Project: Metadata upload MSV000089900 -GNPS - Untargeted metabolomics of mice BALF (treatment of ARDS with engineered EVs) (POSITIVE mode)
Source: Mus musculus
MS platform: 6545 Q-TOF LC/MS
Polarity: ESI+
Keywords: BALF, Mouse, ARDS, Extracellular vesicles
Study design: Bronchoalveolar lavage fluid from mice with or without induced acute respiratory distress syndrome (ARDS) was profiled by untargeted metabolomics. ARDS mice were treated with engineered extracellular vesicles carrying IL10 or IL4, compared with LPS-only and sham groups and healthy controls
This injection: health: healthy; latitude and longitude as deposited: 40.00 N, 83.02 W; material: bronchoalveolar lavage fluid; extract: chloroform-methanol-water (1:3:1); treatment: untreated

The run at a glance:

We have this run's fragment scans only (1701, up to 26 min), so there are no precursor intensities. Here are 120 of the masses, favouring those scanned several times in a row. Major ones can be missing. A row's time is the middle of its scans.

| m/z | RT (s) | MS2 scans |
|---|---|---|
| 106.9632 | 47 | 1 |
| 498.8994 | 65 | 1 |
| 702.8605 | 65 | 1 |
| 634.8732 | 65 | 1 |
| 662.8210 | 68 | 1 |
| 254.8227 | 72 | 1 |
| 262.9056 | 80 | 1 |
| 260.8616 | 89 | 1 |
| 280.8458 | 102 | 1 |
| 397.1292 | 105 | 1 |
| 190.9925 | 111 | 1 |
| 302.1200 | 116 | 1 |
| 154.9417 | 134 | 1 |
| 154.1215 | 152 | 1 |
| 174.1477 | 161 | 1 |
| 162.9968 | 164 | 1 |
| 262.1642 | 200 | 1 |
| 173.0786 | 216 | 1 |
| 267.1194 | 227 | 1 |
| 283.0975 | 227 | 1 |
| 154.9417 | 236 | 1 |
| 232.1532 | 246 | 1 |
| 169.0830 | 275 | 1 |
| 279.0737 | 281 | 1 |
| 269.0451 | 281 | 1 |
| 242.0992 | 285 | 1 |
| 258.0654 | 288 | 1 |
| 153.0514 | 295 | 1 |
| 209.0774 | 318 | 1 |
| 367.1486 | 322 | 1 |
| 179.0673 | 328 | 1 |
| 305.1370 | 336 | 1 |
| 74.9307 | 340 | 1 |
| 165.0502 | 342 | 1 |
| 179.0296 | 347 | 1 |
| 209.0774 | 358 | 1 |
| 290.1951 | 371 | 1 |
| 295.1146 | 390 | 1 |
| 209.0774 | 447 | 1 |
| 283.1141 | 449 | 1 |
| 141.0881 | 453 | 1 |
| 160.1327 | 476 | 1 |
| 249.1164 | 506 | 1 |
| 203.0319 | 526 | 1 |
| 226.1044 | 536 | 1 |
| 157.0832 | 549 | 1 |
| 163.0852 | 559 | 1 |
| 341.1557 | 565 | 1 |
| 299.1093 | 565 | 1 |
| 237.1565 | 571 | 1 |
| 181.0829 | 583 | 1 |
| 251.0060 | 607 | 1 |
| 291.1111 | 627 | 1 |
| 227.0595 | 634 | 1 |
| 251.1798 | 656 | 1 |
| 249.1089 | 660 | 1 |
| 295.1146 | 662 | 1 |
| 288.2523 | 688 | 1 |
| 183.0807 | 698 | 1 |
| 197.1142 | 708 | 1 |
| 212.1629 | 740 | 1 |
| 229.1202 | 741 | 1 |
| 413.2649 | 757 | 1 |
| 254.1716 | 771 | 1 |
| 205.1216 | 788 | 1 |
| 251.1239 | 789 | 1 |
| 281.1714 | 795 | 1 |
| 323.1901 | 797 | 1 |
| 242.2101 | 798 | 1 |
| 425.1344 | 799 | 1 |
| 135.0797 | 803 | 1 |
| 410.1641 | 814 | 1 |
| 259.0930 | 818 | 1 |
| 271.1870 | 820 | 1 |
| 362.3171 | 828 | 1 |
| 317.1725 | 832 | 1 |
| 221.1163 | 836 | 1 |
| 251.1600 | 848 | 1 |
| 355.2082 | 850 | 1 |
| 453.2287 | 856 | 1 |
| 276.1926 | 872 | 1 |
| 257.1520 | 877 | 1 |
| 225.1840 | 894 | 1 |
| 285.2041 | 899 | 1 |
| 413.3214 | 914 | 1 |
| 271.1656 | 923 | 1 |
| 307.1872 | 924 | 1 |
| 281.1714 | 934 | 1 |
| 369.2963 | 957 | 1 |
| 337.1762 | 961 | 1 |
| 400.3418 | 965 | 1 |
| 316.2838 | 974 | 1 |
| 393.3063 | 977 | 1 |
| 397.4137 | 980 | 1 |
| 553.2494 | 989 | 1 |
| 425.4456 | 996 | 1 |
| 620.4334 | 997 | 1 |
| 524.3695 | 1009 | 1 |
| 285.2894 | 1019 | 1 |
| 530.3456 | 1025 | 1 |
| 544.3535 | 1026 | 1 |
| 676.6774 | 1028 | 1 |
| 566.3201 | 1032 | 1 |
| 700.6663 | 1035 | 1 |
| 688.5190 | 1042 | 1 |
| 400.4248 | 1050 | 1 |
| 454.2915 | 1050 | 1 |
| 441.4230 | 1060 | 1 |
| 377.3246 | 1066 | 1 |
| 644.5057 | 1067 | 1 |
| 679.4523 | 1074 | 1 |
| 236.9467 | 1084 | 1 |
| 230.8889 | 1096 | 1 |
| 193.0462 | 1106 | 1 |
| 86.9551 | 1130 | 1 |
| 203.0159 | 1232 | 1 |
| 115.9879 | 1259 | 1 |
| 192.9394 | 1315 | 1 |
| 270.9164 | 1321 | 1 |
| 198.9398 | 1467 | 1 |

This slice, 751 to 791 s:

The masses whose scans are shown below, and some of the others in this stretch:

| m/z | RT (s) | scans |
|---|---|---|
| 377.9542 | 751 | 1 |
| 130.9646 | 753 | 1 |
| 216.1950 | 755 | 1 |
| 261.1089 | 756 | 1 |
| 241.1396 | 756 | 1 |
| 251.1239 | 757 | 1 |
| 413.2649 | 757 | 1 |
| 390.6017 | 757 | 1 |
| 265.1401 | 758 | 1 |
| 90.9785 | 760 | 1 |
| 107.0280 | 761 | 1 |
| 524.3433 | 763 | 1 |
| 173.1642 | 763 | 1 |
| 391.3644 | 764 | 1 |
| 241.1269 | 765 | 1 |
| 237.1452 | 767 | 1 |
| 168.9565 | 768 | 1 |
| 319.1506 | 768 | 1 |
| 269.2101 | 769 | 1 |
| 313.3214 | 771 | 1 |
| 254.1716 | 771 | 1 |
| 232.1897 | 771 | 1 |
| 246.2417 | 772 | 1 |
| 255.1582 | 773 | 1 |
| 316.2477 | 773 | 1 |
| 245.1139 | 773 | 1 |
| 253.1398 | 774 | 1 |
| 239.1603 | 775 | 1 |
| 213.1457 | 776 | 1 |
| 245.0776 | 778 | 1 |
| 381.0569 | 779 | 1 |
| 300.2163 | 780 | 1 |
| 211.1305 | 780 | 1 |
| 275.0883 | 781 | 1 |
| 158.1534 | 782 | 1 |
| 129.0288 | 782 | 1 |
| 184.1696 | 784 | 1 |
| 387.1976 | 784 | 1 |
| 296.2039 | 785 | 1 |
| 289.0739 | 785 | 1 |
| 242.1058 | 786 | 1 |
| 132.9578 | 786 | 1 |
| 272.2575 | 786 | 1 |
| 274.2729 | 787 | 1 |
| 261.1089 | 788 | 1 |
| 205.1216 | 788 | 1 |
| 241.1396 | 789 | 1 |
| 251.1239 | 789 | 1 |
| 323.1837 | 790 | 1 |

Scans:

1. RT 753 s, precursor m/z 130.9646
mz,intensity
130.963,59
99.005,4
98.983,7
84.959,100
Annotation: Reads as inorganic or metal-containing ion. A better scan would help confirm this. Confidence 0.70.

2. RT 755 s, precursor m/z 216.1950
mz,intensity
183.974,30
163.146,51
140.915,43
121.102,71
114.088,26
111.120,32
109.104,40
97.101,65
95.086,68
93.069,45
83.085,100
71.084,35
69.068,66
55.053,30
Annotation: Ion formula C12H26NO2+; adduct and structure open.

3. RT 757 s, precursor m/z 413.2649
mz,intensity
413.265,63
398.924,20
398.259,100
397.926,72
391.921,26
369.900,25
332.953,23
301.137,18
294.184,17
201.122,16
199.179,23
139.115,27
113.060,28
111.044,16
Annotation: No confident match or formula.

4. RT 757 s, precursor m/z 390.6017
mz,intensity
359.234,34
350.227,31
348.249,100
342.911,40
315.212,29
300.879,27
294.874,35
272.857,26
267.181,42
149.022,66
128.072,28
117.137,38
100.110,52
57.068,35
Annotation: No confident match or formula.

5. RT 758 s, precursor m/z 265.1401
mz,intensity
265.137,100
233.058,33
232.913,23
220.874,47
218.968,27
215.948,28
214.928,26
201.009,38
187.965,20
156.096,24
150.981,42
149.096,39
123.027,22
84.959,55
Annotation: Unassigned.

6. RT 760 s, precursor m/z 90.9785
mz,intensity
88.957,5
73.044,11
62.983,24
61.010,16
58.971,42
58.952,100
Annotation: Reads as salt cluster ion. Confidence 0.80.

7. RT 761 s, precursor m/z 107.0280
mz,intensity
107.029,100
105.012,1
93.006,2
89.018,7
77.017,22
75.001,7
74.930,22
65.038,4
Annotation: Neutral losses: H2O to 89.018, CH2O to 77.017, CH4O to 75.001.

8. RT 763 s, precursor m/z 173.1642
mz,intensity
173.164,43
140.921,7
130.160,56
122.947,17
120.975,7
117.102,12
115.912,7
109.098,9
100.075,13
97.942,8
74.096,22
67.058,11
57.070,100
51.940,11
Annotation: Likely formula C9H20N2O ([M+H]+, ion C9H21N2O+). This spectrum alone may not be enough to confirm it. Confidence 0.70.
Peak formulas, by exact mass:
- 57.070 C4H9+
- 74.096 C4H12N+
- 100.075 C5H10NO+
- 117.102 C5H13N2O+
- 173.164 C9H21N2O+ (precursor)
Ranked candidates for C9H20N2O [M+H]+:
- 0.18 1,1-dibutylurea, CCCCN(CCCC)C(N)=O
- 0.82 none of these

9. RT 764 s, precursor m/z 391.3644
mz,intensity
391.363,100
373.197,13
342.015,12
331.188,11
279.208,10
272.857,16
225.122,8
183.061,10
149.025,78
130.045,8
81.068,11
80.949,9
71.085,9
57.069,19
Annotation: Ion formula probably C23H48N2NaO+. Another ion of the same compound would help confirm this.

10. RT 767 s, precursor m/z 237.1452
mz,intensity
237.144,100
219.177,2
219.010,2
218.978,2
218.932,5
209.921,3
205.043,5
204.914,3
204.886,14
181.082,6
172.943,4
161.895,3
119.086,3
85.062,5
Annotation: Ion formula probably C12H22NaO3+. Another ion of the same compound would help confirm this.

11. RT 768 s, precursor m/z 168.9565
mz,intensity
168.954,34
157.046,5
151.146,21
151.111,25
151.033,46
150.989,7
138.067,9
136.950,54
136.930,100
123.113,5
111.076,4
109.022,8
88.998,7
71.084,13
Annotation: Reads as inorganic or metal-containing ion. Confidence 0.80.

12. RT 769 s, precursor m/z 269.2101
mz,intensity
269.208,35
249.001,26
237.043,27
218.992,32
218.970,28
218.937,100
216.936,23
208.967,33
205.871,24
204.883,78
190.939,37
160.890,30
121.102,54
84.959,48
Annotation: Ion formula probably C16H29O3+. Some main peaks are unassigned, so the spectrum may be mixed.

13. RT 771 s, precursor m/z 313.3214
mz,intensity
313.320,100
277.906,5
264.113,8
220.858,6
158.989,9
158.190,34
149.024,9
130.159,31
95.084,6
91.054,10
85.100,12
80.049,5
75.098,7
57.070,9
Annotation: Ranked ion formulas (unconfirmed): C19H41N2O+, score 0.23.

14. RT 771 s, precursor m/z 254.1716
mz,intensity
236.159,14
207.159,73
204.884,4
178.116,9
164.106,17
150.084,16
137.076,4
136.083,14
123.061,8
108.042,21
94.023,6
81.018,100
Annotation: Ion formula probably C12H25NNaO3+. Confidence 0.51.
Peak formulas, by exact mass:
- 108.042 C4H7NNaO+

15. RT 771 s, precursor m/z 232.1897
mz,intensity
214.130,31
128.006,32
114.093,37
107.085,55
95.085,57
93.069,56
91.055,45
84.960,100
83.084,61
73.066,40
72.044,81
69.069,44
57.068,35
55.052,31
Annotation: Ion formula probably C12H26NO3+. Some main peaks are unassigned, so the spectrum may be mixed.

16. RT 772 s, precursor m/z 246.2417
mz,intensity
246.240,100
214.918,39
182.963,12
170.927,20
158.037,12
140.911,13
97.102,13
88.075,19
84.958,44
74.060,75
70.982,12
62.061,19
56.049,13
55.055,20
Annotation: Ion formula C14H32NO2+; adduct and structure open.

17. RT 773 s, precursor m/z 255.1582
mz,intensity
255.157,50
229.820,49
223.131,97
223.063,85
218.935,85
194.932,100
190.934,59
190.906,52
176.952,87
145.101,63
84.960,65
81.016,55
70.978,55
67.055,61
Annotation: Ion formula probably C14H23O4+. A better scan would help confirm this. Some main peaks are unassigned, so the spectrum may be mixed.

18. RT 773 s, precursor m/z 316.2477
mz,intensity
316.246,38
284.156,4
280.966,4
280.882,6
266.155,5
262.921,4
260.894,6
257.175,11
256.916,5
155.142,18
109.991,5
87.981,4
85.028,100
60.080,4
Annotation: CAR 10:0, C17H33NO4, [M+H]+; acylcarnitine by its class-specific fragments.
Peak formulas, by exact mass:
- 60.080 C3H10N+
- 85.028 C4H5O2+
- 155.142 C10H19O+
- 257.175 C14H25O4+
- 316.246 C17H34NO4+ (precursor)

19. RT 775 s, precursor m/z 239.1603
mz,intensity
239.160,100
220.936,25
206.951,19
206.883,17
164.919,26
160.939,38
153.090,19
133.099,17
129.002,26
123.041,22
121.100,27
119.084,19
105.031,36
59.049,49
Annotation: Unassigned.

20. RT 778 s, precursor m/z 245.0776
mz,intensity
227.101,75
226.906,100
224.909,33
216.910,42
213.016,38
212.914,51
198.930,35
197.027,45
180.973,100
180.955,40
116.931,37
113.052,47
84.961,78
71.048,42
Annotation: Not annotated.

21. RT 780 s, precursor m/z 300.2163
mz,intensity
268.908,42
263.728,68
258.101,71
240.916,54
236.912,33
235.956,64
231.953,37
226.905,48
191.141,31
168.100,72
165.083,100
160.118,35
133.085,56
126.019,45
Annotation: Ion formula probably C16H30NO4+. Some main peaks are unassigned, so the spectrum may be mixed.

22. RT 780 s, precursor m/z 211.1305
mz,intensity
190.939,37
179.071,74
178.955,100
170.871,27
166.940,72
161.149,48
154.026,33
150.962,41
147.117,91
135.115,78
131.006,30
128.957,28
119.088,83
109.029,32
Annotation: Unassigned.

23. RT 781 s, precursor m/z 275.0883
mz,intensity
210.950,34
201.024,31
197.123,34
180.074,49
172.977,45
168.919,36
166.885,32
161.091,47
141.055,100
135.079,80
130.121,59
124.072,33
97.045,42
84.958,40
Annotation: Ion formula probably C13H16NaO5+. Another ion of the same compound would help confirm this. Some main peaks are unassigned, so the spectrum may be mixed.

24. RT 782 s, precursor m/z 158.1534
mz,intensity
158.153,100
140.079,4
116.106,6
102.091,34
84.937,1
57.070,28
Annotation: Likely formula C9H19NO ([M+H]+, ion C9H20NO+). Confidence 0.96.
Peak formulas, by exact mass:
- 57.070 C4H9+
- 102.091 C5H12NO+
- 116.106 C6H14NO+
- 158.153 C9H20NO+ (precursor)

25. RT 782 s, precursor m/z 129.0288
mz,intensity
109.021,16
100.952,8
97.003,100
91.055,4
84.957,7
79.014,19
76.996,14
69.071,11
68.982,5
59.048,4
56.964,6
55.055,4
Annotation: Neutral losses: CH4O to 97.003. Ranked ion formulas (unconfirmed): C4H5N2O3+, score 0.23.

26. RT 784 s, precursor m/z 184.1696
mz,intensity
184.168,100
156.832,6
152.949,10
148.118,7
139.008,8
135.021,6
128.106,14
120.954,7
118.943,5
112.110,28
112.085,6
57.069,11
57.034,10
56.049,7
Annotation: Likely formula C11H21NO ([M+H]+, ion C11H22NO+).

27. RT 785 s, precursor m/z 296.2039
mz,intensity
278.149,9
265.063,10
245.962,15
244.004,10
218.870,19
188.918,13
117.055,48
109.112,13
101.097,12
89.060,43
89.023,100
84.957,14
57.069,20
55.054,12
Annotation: No confident match or formula.

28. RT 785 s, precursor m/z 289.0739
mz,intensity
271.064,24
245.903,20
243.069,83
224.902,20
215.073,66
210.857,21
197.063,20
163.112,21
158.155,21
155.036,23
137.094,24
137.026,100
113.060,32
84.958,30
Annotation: Neutral losses: H2O to 271.064, CH2O2 to 243.069, C2H2O3 to 215.073.

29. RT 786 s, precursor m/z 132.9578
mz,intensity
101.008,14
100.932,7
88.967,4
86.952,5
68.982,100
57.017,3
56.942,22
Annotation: Reads as inorganic or metal-containing ion. Confidence 0.80.

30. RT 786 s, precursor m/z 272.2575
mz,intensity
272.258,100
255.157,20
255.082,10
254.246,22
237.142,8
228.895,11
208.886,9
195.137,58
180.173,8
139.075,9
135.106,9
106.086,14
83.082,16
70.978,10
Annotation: Ion formula probably C16H34NO2+.

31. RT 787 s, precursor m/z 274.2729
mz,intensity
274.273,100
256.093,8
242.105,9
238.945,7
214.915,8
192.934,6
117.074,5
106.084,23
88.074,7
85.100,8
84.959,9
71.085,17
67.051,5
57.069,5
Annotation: Ion formula probably C16H36NO2+.

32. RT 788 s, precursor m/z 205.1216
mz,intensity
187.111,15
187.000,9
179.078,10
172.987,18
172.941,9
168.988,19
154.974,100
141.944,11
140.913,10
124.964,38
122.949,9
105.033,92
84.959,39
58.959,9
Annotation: Ion formula probably C13H17O2+. Some main peaks are unassigned, so the spectrum may be mixed.

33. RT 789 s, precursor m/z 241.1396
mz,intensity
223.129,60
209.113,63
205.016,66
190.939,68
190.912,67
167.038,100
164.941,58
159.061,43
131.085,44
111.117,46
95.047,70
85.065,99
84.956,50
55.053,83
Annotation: Neutral losses: H2O to 223.129, CH4O to 209.113.

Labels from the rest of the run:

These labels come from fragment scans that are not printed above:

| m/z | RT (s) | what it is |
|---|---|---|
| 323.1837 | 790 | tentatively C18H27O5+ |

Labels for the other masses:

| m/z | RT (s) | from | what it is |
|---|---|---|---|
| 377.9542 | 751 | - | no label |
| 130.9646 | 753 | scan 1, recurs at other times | probably an inorganic or metal-containing ion (perhaps background, or a peak's tail) |
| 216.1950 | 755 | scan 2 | probably C12H26NO2+ |
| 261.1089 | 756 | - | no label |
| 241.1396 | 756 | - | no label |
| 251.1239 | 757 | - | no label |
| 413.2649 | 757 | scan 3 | no label |
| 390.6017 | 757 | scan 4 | no label |
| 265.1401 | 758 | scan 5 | no label |
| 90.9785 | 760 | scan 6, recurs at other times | probably a salt cluster ion (perhaps background, or a peak's tail) |
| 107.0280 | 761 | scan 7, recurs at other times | no label (perhaps background, or a peak's tail) |
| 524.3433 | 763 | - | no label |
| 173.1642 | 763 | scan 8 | probably C9H20N2O [M+H]+ |
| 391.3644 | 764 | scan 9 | tentatively C23H48N2NaO+ |
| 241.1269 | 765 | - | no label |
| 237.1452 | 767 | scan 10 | tentatively C12H22NaO3+ |
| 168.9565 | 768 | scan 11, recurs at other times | probably an inorganic or metal-containing ion (perhaps background, or a peak's tail) |
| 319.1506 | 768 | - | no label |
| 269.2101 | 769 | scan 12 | tentatively C16H29O3+ (the spectrum may be mixed) |
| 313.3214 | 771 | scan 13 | no label |
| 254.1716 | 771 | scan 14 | tentatively C12H25NNaO3+ |
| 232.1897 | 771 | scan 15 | tentatively C12H26NO3+ (the spectrum may be mixed) |
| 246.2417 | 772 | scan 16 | probably C14H32NO2+ |
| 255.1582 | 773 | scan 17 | tentatively C14H23O4+ (the spectrum may be mixed) |
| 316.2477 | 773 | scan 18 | CAR 10:0, C17H33NO4 [M+H]+ |
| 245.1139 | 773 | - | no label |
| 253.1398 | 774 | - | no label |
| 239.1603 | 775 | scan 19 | no label |
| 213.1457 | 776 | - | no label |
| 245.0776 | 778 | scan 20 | no label |
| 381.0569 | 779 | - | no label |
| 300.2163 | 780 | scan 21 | tentatively C16H30NO4+ (the spectrum may be mixed) |
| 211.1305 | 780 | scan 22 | no label |
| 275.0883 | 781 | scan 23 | tentatively C13H16NaO5+ (the spectrum may be mixed) |
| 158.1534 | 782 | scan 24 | probably C9H19NO [M+H]+ |
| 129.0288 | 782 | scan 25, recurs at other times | no label (perhaps background, or a peak's tail) |
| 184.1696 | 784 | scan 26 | probably C11H21NO [M+H]+ |
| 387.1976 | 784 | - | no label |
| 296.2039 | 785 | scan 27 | no label |
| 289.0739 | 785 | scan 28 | no label |
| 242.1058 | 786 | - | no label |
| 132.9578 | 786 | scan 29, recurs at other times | probably an inorganic or metal-containing ion (perhaps background, or a peak's tail) |
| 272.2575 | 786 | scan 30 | tentatively C16H34NO2+ |
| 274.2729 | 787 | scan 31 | tentatively C16H36NO2+ |
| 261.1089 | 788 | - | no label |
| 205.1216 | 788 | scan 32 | tentatively C13H17O2+ (the spectrum may be mixed) |
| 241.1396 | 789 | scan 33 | no label |
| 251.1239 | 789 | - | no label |